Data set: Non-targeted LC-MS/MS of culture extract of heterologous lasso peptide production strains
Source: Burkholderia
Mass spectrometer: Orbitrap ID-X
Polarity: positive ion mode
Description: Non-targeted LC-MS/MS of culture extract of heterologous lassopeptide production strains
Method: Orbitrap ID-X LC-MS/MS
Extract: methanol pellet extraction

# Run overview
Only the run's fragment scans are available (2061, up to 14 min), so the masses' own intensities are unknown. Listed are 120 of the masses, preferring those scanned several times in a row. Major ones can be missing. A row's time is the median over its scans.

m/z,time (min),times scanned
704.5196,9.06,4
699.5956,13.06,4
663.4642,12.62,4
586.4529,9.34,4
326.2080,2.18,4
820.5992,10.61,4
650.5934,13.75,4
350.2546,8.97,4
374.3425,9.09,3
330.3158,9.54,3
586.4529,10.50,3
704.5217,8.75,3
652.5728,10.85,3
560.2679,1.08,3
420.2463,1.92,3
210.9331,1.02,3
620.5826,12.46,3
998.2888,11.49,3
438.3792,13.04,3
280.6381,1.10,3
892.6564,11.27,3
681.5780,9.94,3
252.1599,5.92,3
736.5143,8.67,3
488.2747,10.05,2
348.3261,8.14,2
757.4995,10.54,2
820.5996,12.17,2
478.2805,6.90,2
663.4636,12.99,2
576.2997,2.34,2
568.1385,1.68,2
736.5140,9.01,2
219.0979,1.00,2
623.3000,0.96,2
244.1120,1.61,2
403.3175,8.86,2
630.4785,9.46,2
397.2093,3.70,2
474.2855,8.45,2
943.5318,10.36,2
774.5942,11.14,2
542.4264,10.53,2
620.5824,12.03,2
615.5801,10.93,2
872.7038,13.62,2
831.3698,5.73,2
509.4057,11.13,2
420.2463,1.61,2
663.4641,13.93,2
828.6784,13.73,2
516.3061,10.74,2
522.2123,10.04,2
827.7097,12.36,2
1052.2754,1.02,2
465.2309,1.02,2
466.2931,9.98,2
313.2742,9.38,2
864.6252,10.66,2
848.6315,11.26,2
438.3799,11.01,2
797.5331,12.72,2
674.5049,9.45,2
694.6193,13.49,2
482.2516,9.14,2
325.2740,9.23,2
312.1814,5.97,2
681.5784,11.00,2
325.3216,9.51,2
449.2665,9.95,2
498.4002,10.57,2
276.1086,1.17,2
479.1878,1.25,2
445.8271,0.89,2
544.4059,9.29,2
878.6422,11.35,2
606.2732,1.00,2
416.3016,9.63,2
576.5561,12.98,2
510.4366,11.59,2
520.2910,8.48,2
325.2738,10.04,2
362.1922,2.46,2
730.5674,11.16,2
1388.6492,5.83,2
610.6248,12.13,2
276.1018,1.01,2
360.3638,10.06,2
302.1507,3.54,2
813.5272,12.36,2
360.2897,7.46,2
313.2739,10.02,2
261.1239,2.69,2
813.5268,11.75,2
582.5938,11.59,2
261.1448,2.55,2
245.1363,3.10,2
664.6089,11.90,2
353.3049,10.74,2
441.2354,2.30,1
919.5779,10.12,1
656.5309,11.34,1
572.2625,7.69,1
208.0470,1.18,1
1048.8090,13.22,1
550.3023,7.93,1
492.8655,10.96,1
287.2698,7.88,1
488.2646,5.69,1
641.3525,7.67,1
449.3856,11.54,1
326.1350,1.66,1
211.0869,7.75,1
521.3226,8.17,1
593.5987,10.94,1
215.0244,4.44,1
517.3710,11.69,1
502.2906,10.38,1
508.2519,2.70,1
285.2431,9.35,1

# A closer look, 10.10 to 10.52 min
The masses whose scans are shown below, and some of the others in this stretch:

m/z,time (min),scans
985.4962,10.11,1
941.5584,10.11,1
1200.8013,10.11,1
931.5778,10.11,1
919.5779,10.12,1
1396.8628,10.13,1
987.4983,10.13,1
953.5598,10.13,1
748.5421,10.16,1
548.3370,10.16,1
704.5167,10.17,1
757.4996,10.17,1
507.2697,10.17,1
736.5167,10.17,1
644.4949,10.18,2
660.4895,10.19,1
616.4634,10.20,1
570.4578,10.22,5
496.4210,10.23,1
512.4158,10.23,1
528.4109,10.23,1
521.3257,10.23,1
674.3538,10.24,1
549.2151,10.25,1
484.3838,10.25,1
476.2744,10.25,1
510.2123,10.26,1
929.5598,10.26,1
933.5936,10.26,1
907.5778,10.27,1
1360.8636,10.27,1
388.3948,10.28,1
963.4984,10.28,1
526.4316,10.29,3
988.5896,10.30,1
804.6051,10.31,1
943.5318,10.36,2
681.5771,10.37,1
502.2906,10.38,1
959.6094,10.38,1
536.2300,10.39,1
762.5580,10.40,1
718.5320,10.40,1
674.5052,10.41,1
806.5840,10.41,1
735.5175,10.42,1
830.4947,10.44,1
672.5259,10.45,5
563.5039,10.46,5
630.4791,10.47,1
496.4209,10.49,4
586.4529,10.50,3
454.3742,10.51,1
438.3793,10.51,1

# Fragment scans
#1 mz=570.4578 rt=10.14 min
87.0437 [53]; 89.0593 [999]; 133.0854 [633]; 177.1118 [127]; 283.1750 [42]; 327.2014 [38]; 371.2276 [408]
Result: Fragments: 371.2276 C16H35O9+, 89.0593 C4H9O2+. Ion C29H64NO9+, likely [M+NH4]+ of C29H60O9; structure open. Class: Organooxygen compounds.
Possible structures for C29H60O9 [M+NH4]+ (probability): CCCCCCCCCCCC(C)OCCOCCOCCOCCOCCOCCOCCOCCO: 0.26; CCCCCCCCCCCCCOCCOCCOCCOCCOCCOCCOCCOCCO: 0.14; CCCCCCCCCCC(CC)OCCOCCOCCOCCOCCOCCOCCOCCO (in silico): 0.04; CCCCCCC(CCCCCC)OCCOCCOCCOCCOCCOCCOCCOCCO (in silico): 0.03; something else: 0.53

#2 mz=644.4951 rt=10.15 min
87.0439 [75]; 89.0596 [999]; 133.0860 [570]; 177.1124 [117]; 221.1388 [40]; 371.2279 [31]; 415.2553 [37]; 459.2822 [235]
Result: Fragment formulas: 221.1388 C10H21O5+, 177.1124 C8H17O4+, 89.0596 C4H9O2+, 87.0439 C4H7O2+. Ion C32H70NO11+, likely [M+NH4]+ of C32H66O11; structure open. Class: Organooxygen compounds.
Possible structures for C32H66O11 [M+NH4]+ (probability): CCCCCCCCCCCCOCCOCCOCCOCCOCCOCCOCCOCCOCCOCCO: 0.37; CC(C)CC(C)CC(CC(C)C)OCCOCCOCCOCCOCCOCCOCCOCCOCCOCCO: 0.06; CCCCCCCCCCC(C)OCCOCCOCCOCCOCCOCCOCCOCCOCCOCCO (in silico): 0.04; something else: 0.53

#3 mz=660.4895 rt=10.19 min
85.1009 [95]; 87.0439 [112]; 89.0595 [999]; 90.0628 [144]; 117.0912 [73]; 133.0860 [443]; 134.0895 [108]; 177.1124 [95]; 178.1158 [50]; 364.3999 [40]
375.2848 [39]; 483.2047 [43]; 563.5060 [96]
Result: Assigned ions: 89.0595 C4H9O2+, 87.0439 C4H7O2+. [M+NH4]+ of C32H66O12; a weak lead is CCCCCCCCCCOCCOCCOCCOCCOCCOCCOCCOCCOCCOCCOCCO or something close to it. Class: Organooxygen compounds.
Possible structures for C32H66O12 [M+NH4]+ (probability): CCCCCCCCCCOCCOCCOCCOCCOCCOCCOCCOCCOCCOCCOCCO: 0.43; something else: 0.57

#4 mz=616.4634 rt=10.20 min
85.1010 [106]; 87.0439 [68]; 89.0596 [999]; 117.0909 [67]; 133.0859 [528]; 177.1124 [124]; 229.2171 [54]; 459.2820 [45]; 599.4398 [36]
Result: Peaks explained: 177.1124 C8H17O4+, 89.0596 C4H9O2+. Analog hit: Polidocanol | CCCCCCCCCCCCOCCOCCOCCOCCOCCOCCOCCOCCOCCO | [M+NH4]+ | delta +15.9949 | +O. Formula C30H62O11, [M+NH4]+. Probably an extra oxygen (hydroxylated or oxidized form); the site is not known. The scaffold is a hypothesis.

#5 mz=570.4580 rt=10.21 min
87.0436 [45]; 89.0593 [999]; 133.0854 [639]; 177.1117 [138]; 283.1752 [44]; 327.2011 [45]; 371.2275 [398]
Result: Assigned ions: 371.2275 C16H35O9+, 177.1117 C8H17O4+, 89.0593 C4H9O2+. Ion C29H64NO9+, likely [M+NH4]+ of C29H60O9; structure open. Class: Organooxygen compounds.
Possible structures for C29H60O9 [M+NH4]+ (probability): CCCCCCCCCCCC(C)OCCOCCOCCOCCOCCOCCOCCOCCO: 0.26; CCCCCCCCCCCCCOCCOCCOCCOCCOCCOCCOCCOCCO: 0.14; CCCCCCCCCCC(CC)OCCOCCOCCOCCOCCOCCOCCOCCO (in silico): 0.04; CCCCCCC(CCCCCC)OCCOCCOCCOCCOCCOCCOCCOCCO (in silico): 0.03; something else: 0.53

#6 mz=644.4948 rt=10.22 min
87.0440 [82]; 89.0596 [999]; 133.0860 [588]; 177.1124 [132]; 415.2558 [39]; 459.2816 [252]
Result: Assigned product ions: 459.2816 C20H43O11+, 177.1124 C8H17O4+, 89.0596 C4H9O2+, 87.0440 C4H7O2+. Ion C32H70NO11+, likely [M+NH4]+ of C32H66O11; structure open. Class: Organooxygen compounds.
Possible structures for C32H66O11 [M+NH4]+ (probability): CCCCCCCCCCCCOCCOCCOCCOCCOCCOCCOCCOCCOCCOCCO: 0.37; CC(C)CC(C)CC(CC(C)C)OCCOCCOCCOCCOCCOCCOCCOCCOCCOCCO: 0.06; CCCCCCCCCCC(C)OCCOCCOCCOCCOCCOCCOCCOCCOCCOCCO (in silico): 0.04; something else: 0.53

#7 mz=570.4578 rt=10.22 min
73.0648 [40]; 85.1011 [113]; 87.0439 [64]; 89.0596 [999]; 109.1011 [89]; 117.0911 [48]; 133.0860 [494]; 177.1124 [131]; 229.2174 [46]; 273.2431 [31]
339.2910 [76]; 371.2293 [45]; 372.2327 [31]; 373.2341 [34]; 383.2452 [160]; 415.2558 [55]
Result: Fragment formulas: 177.1124 C8H17O4+, 109.1011 C8H13+, 89.0596 C4H9O2+, 85.1011 C6H13+. Ion C29H64NO9+, likely [M+NH4]+ of C29H60O9; structure open. Class: Organooxygen compounds.
Possible structures for C29H60O9 [M+NH4]+ (probability): CCCCCCCCCCCC(C)OCCOCCOCCOCCOCCOCCOCCOCCO: 0.26; CCCCCCCCCCCCCOCCOCCOCCOCCOCCOCCOCCOCCO: 0.14; CCCCCCCCCCC(CC)OCCOCCOCCOCCOCCOCCOCCOCCO (in silico): 0.04; CCCCCCC(CCCCCC)OCCOCCOCCOCCOCCOCCOCCOCCO (in silico): 0.03; something else: 0.53

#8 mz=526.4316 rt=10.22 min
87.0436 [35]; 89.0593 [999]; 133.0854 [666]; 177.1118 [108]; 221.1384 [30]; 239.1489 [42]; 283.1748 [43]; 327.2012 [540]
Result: Fragment formulas: 327.2012 C14H31O8+, 283.1748 C12H27O7+. Ion C27H60NO8+, likely [M+NH4]+ of C27H56O8; structure open. Class: Organooxygen compounds.
Possible structures for C27H56O8 [M+NH4]+ (probability): CCCCCCCCCCCCCOCCOCCOCCOCCOCCOCCOCCO: 0.19; CCCCCCCCCCCC(C)OCCOCCOCCOCCOCCOCCOCCO (in silico): 0.10; something else: 0.71

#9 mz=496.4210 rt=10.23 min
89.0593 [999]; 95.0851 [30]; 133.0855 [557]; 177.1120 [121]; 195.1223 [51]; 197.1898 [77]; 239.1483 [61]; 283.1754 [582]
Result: Assigned ions: 283.1754 C12H27O7+, 197.1898 C13H25O+. Ion C26H58NO7+, likely [M+NH4]+ of C26H54O7; structure open. Class: Organooxygen compounds.

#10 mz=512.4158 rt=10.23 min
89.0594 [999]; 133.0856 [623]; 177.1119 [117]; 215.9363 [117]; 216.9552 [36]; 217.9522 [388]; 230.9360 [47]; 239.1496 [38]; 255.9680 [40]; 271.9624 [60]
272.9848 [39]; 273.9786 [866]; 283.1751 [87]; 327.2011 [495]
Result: Ion C26H58NO8+, likely [M+NH4]+ of C26H54O8; structure open. Class: Organooxygen compounds.

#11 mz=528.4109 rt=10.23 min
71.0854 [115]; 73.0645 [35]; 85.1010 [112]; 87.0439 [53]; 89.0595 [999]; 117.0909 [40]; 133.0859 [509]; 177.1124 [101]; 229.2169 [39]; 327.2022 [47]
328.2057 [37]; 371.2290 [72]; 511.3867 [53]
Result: Assigned product ions: 89.0595 C4H9O2+, 71.0854 C5H11+. [M+NH4]+ of C26H54O9; probably CCCCCCCCCCOCCOCCOCCOCCOCCOCCOCCOCCO or a near isomer. Class: Organooxygen compounds.

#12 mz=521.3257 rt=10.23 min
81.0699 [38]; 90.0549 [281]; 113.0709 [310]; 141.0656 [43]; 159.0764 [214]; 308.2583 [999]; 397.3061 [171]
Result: Ion C25H49N2O7S+, likely [M+H]+ of C25H48N2O7S; structure open. A better scan would help confirm this.
Possible structures for C25H48N2O7S [M+H]+ (probability): CCCCCCCCCCCCCCCC(=O)NC(CSCC(O)CO)C(=O)NC(CO)C(=O)O: 0.30; CCCCCCCCCCCCCCCC(=O)OC(CO)CSCC(N)C(=O)NC(CO)C(=O)O: 0.04; CCCCCCCCCCCCCCCC(=O)OCC(O)CSCC(N)C(=O)NC(CO)C(=O)O: 0.04; something else: 0.62

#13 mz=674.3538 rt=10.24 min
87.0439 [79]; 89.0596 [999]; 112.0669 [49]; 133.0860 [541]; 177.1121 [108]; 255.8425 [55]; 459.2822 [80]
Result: By mass alone: 89.0596 C4H9O2+, 87.0439 C4H7O2+. Candidate ion formulas, none certain: C36H52NO11+, score 0.44.

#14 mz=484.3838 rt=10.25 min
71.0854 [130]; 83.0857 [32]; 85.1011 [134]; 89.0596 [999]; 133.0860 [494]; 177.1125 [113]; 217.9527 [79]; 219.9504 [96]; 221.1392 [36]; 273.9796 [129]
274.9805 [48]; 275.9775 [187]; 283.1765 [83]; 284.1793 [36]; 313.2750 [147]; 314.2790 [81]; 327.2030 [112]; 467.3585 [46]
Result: Assigned ions: 177.1125 C8H17O4+, 89.0596 C4H9O2+, 85.1011 C6H13+, 71.0854 C5H11+. [M+NH4]+ of C24H50O8; a weak lead is CCCCCCCCCCOCCOCCOCCOCCOCCOCCOCCO or something close to it. Class: Organooxygen compounds.

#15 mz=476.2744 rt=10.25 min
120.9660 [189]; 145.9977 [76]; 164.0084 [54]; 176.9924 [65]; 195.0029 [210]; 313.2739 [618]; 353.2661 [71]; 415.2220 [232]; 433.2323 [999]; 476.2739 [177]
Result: Assigned product ions: 433.2323 C19H39NaO7P+, 415.2220 C19H37NaO6P+, 313.2739 C19H37O3+. Lipid LPE 16:0 (C21H44NO7P, [M+Na]+), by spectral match. Belongs to lysophosphatidylethanolamine.

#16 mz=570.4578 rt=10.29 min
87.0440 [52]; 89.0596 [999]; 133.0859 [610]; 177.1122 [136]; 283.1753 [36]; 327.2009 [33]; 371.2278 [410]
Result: Peaks explained: 371.2278 C16H35O9+, 177.1122 C8H17O4+, 89.0596 C4H9O2+. Ion C29H64NO9+, likely [M+NH4]+ of C29H60O9; structure open. Class: Organooxygen compounds.
Possible structures for C29H60O9 [M+NH4]+ (probability): CCCCCCCCCCCC(C)OCCOCCOCCOCCOCCOCCOCCOCCO: 0.26; CCCCCCCCCCCCCOCCOCCOCCOCCOCCOCCOCCOCCO: 0.14; CCCCCCCCCCC(CC)OCCOCCOCCOCCOCCOCCOCCOCCO (in silico): 0.04; CCCCCCC(CCCCCC)OCCOCCOCCOCCOCCOCCOCCOCCO (in silico): 0.03; something else: 0.53

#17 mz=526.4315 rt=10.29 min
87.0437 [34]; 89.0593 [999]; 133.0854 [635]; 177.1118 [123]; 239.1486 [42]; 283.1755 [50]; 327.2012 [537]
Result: Fragments: 327.2012 C14H31O8+, 283.1755 C12H27O7+, 239.1486 C10H23O6+. Ion C27H60NO8+, likely [M+NH4]+ of C27H56O8; structure open. Class: Organooxygen compounds.
Possible structures for C27H56O8 [M+NH4]+ (probability): CCCCCCCCCCCCCOCCOCCOCCOCCOCCOCCOCCO: 0.19; CCCCCCCCCCCC(C)OCCOCCOCCOCCOCCOCCOCCO (in silico): 0.10; something else: 0.71

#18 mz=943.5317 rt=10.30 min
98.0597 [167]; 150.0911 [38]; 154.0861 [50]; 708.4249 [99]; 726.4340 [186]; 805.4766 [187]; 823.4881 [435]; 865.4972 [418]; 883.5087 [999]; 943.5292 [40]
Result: Neutral losses: C2H4O2 to 883.5087. By mass alone: 154.0861 C8H12NO2+.

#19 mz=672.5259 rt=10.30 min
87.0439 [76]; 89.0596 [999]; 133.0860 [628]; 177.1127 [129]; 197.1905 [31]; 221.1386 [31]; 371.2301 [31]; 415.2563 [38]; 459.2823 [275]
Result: Assigned product ions: 177.1127 C8H17O4+, 89.0596 C4H9O2+, 87.0439 C4H7O2+. Ion C34H74NO11+, likely [M+NH4]+ of C34H70O11; structure open. Class: Organooxygen compounds.
Possible structures for C34H70O11 [M+NH4]+ (probability): CCCCCCCCCCCCCCOCCOCCOCCOCCOCCOCCOCCOCCOCCOCCO: 0.28; CCCCCCCCCCCCC(C)OCCOCCOCCOCCOCCOCCOCCOCCOCCOCCO (in silico): 0.05; something else: 0.67

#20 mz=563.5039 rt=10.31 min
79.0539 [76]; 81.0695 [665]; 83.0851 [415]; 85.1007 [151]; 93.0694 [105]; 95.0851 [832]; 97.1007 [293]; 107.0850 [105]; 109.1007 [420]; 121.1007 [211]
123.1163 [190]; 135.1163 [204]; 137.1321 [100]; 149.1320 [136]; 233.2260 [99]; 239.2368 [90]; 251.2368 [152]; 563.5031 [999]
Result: Composition C36H67O4+; not identified further. Class: Glycerolipids.

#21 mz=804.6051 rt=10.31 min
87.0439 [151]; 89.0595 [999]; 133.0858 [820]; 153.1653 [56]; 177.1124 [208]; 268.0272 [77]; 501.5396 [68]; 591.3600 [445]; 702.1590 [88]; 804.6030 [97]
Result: Assigned product ions: 591.3600 C26H55O14+, 177.1124 C8H17O4+, 89.0595 C4H9O2+, 87.0439 C4H7O2+. Tentative composition C40H86NO14+. Class: Organooxygen compounds.
Possible structures for C40H82O14 [M+NH4]+ (probability): CCCCCCCCCCCCCCOCCOCCOCCOCCOCCOCCOCCOCCOCCOCCOCCOCCOCCO: 0.42; something else: 0.58

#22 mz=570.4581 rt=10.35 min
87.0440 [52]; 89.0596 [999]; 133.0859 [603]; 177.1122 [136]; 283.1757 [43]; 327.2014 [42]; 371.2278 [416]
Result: Fragments: 371.2278 C16H35O9+, 327.2014 C14H31O8+, 283.1757 C12H27O7+, 177.1122 C8H17O4+, 89.0596 C4H9O2+, 87.0440 C4H7O2+. Ion C29H64NO9+, likely [M+NH4]+ of C29H60O9; structure open. Class: Organooxygen compounds.
Possible structures for C29H60O9 [M+NH4]+ (probability): CCCCCCCCCCCC(C)OCCOCCOCCOCCOCCOCCOCCOCCO: 0.26; CCCCCCCCCCCCCOCCOCCOCCOCCOCCOCCOCCOCCO: 0.14; CCCCCCCCCCC(CC)OCCOCCOCCOCCOCCOCCOCCOCCO (in silico): 0.04; CCCCCCC(CCCCCC)OCCOCCOCCOCCOCCOCCOCCOCCO (in silico): 0.03; something else: 0.53

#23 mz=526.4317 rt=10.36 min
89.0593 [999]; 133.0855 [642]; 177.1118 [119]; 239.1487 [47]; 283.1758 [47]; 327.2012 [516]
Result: Assigned product ions: 327.2012 C14H31O8+, 283.1758 C12H27O7+, 239.1487 C10H23O6+. Ion C27H60NO8+, likely [M+NH4]+ of C27H56O8; structure open. Class: Organooxygen compounds.
Possible structures for C27H56O8 [M+NH4]+ (probability): CCCCCCCCCCCCCOCCOCCOCCOCCOCCOCCOCCO: 0.19; CCCCCCCCCCCC(C)OCCOCCOCCOCCOCCOCCOCCO (in silico): 0.10; something else: 0.71

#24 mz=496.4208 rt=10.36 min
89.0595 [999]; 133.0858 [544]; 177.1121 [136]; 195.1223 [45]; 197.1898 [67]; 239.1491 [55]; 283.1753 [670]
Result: Peaks explained: 283.1753 C12H27O7+, 197.1898 C13H25O+. Ion C26H58NO7+, likely [M+NH4]+ of C26H54O7; structure open. Class: Organooxygen compounds.

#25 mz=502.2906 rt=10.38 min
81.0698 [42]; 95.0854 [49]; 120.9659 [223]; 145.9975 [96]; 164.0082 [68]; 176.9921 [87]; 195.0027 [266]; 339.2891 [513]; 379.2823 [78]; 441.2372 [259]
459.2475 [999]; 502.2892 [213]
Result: Fragment formulas: 459.2475 C21H41NaO7P+, 339.2891 C21H39O3+. [M+Na]+ of LPE 18:1, C23H46NO7P; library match, given at the level the spectrum supports. Double-bond position and branching are not determined. Compound class: lysophosphatidylethanolamine.

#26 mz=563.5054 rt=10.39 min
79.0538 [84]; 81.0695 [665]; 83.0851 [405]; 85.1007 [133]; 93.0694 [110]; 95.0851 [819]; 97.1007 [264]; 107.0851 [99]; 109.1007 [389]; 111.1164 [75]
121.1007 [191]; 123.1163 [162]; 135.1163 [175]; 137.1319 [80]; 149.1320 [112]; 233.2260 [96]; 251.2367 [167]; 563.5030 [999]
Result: Fragments: 95.0851 C7H11+, 83.0851 C6H11+, 81.0695 C6H9+. Ion C36H67O4+, likely [M+H-H2O]+ of C36H68O5; structure open. Class: Glycerolipids.

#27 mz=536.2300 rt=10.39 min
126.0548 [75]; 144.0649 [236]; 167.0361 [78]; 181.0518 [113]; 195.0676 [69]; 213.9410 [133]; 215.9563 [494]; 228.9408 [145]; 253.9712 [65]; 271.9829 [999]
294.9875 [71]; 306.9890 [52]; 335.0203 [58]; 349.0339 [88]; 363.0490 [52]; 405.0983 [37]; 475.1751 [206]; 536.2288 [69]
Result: By mass alone: 144.0649 C6H10NO3+, 126.0548 C6H8NO2+.

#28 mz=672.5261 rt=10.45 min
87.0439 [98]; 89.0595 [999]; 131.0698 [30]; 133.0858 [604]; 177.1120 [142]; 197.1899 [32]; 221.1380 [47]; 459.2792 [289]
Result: Fragments: 459.2792 C20H43O11+, 221.1380 C10H21O5+, 177.1120 C8H17O4+, 89.0595 C4H9O2+, 87.0439 C4H7O2+. Ion C34H74NO11+, likely [M+NH4]+ of C34H70O11; structure open. Class: Organooxygen compounds.
Possible structures for C34H70O11 [M+NH4]+ (probability): CCCCCCCCCCCCCCOCCOCCOCCOCCOCCOCCOCCOCCOCCOCCO: 0.28; CCCCCCCCCCCCC(C)OCCOCCOCCOCCOCCOCCOCCOCCOCCOCCO (in silico): 0.05; something else: 0.67

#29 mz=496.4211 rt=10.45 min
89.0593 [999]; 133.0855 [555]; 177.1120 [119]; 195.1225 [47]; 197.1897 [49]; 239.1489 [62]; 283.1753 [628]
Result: Ion C26H58NO7+, likely [M+NH4]+ of C26H54O7; structure open. Class: Organooxygen compounds.

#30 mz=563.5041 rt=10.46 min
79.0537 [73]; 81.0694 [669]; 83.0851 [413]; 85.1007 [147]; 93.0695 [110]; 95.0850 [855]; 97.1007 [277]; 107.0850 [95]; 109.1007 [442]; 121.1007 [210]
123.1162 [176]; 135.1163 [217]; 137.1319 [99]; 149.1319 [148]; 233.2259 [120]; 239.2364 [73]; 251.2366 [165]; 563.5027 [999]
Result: Assigned product ions: 95.0850 C7H11+, 81.0694 C6H9+. Composition C36H67O4+; not identified further. Class: Glycerolipids.

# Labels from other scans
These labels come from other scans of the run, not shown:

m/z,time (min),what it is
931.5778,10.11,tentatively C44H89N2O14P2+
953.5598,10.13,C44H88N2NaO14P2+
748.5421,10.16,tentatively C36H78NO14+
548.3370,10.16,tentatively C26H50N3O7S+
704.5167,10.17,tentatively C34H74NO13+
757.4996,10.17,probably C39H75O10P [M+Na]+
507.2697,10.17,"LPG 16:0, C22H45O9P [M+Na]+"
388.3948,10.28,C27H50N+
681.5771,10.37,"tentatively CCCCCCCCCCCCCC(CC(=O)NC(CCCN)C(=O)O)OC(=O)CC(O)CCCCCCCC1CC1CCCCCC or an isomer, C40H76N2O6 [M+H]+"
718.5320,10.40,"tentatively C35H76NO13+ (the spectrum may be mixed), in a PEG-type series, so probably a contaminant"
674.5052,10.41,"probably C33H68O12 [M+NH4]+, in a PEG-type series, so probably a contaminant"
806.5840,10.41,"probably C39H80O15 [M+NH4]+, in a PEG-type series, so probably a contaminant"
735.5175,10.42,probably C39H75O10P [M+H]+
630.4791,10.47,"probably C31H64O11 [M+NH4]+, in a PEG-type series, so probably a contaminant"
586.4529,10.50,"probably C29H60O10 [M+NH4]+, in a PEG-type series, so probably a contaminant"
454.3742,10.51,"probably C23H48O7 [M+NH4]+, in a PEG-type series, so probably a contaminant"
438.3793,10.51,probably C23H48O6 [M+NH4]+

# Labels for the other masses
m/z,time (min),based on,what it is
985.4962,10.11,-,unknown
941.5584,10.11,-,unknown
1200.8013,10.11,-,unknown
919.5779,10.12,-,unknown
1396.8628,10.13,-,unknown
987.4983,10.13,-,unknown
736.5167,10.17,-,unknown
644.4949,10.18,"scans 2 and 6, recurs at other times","probably C32H66O11 [M+NH4]+ (perhaps background, or a peak's tail)"
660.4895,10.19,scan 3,"tentatively CCCCCCCCCCOCCOCCOCCOCCOCCOCCOCCOCCOCCOCCOCCO or an isomer, C32H66O12 [M+NH4]+, usually a lab contaminant"
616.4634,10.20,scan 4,probably C30H62O11 [M+NH4]+
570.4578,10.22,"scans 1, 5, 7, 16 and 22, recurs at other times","probably C29H60O9 [M+NH4]+ (perhaps background, or a peak's tail)"
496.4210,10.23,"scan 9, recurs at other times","probably C26H54O7 [M+NH4]+ (perhaps background, or a peak's tail)"
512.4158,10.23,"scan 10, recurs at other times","probably C26H54O8 [M+NH4]+ (perhaps background, or a peak's tail)"
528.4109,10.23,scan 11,"likely CCCCCCCCCCOCCOCCOCCOCCOCCOCCOCCOCCO or an isomer, C26H54O9 [M+NH4]+, usually a lab contaminant"
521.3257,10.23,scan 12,probably C25H48N2O7S [M+H]+
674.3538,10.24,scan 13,unknown
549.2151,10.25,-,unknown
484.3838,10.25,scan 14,"tentatively CCCCCCCCCCOCCOCCOCCOCCOCCOCCOCCO or an isomer, C24H50O8 [M+NH4]+, usually a lab contaminant"
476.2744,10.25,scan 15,"putatively LPE 16:0, C21H44NO7P [M+Na]+"
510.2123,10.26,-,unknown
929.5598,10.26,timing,probably [2M+Na]+ of the molecule that gives 476.2744 (putatively LPE 16:0)
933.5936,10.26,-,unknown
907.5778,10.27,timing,probably [2M+H]+ of the molecule that gives 476.2744 (putatively LPE 16:0)
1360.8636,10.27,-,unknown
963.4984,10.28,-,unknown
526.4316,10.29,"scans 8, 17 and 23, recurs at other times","probably C27H56O8 [M+NH4]+ (perhaps background, or a peak's tail)"
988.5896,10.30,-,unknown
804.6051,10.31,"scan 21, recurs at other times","tentatively C40H86NO14+ (perhaps background, or a peak's tail)"
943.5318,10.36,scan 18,unknown
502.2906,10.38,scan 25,"putatively LPE 18:1, C23H46NO7P [M+Na]+"
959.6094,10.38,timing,probably [2M+H]+ of the molecule that gives 502.2906 (putatively LPE 18:1)
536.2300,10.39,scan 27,unknown
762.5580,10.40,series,"probably a PEG-type polymer or detergent, in a series with steps of C2H4O"
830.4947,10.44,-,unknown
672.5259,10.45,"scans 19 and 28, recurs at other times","probably C34H70O11 [M+NH4]+ (perhaps background, or a peak's tail)"
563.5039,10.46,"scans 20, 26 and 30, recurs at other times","probably C36H68O5 [M+H-H2O]+ (perhaps background, or a peak's tail)"
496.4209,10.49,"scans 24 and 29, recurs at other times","probably C26H54O7 [M+NH4]+ (perhaps background, or a peak's tail)"

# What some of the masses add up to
- At 10.25 min, 3 masses probably come from one molecule, putatively LPE 16:0 (C21H44NO7P): 476.2744 [M+Na]+, 907.5778 [2M+H]+ and 929.5598 [2M+Na]+.
- At 10.38 min, 2 masses probably come from one molecule, putatively LPE 18:1 (C23H46NO7P): 502.2906 [M+Na]+ and 959.6094 [2M+H]+.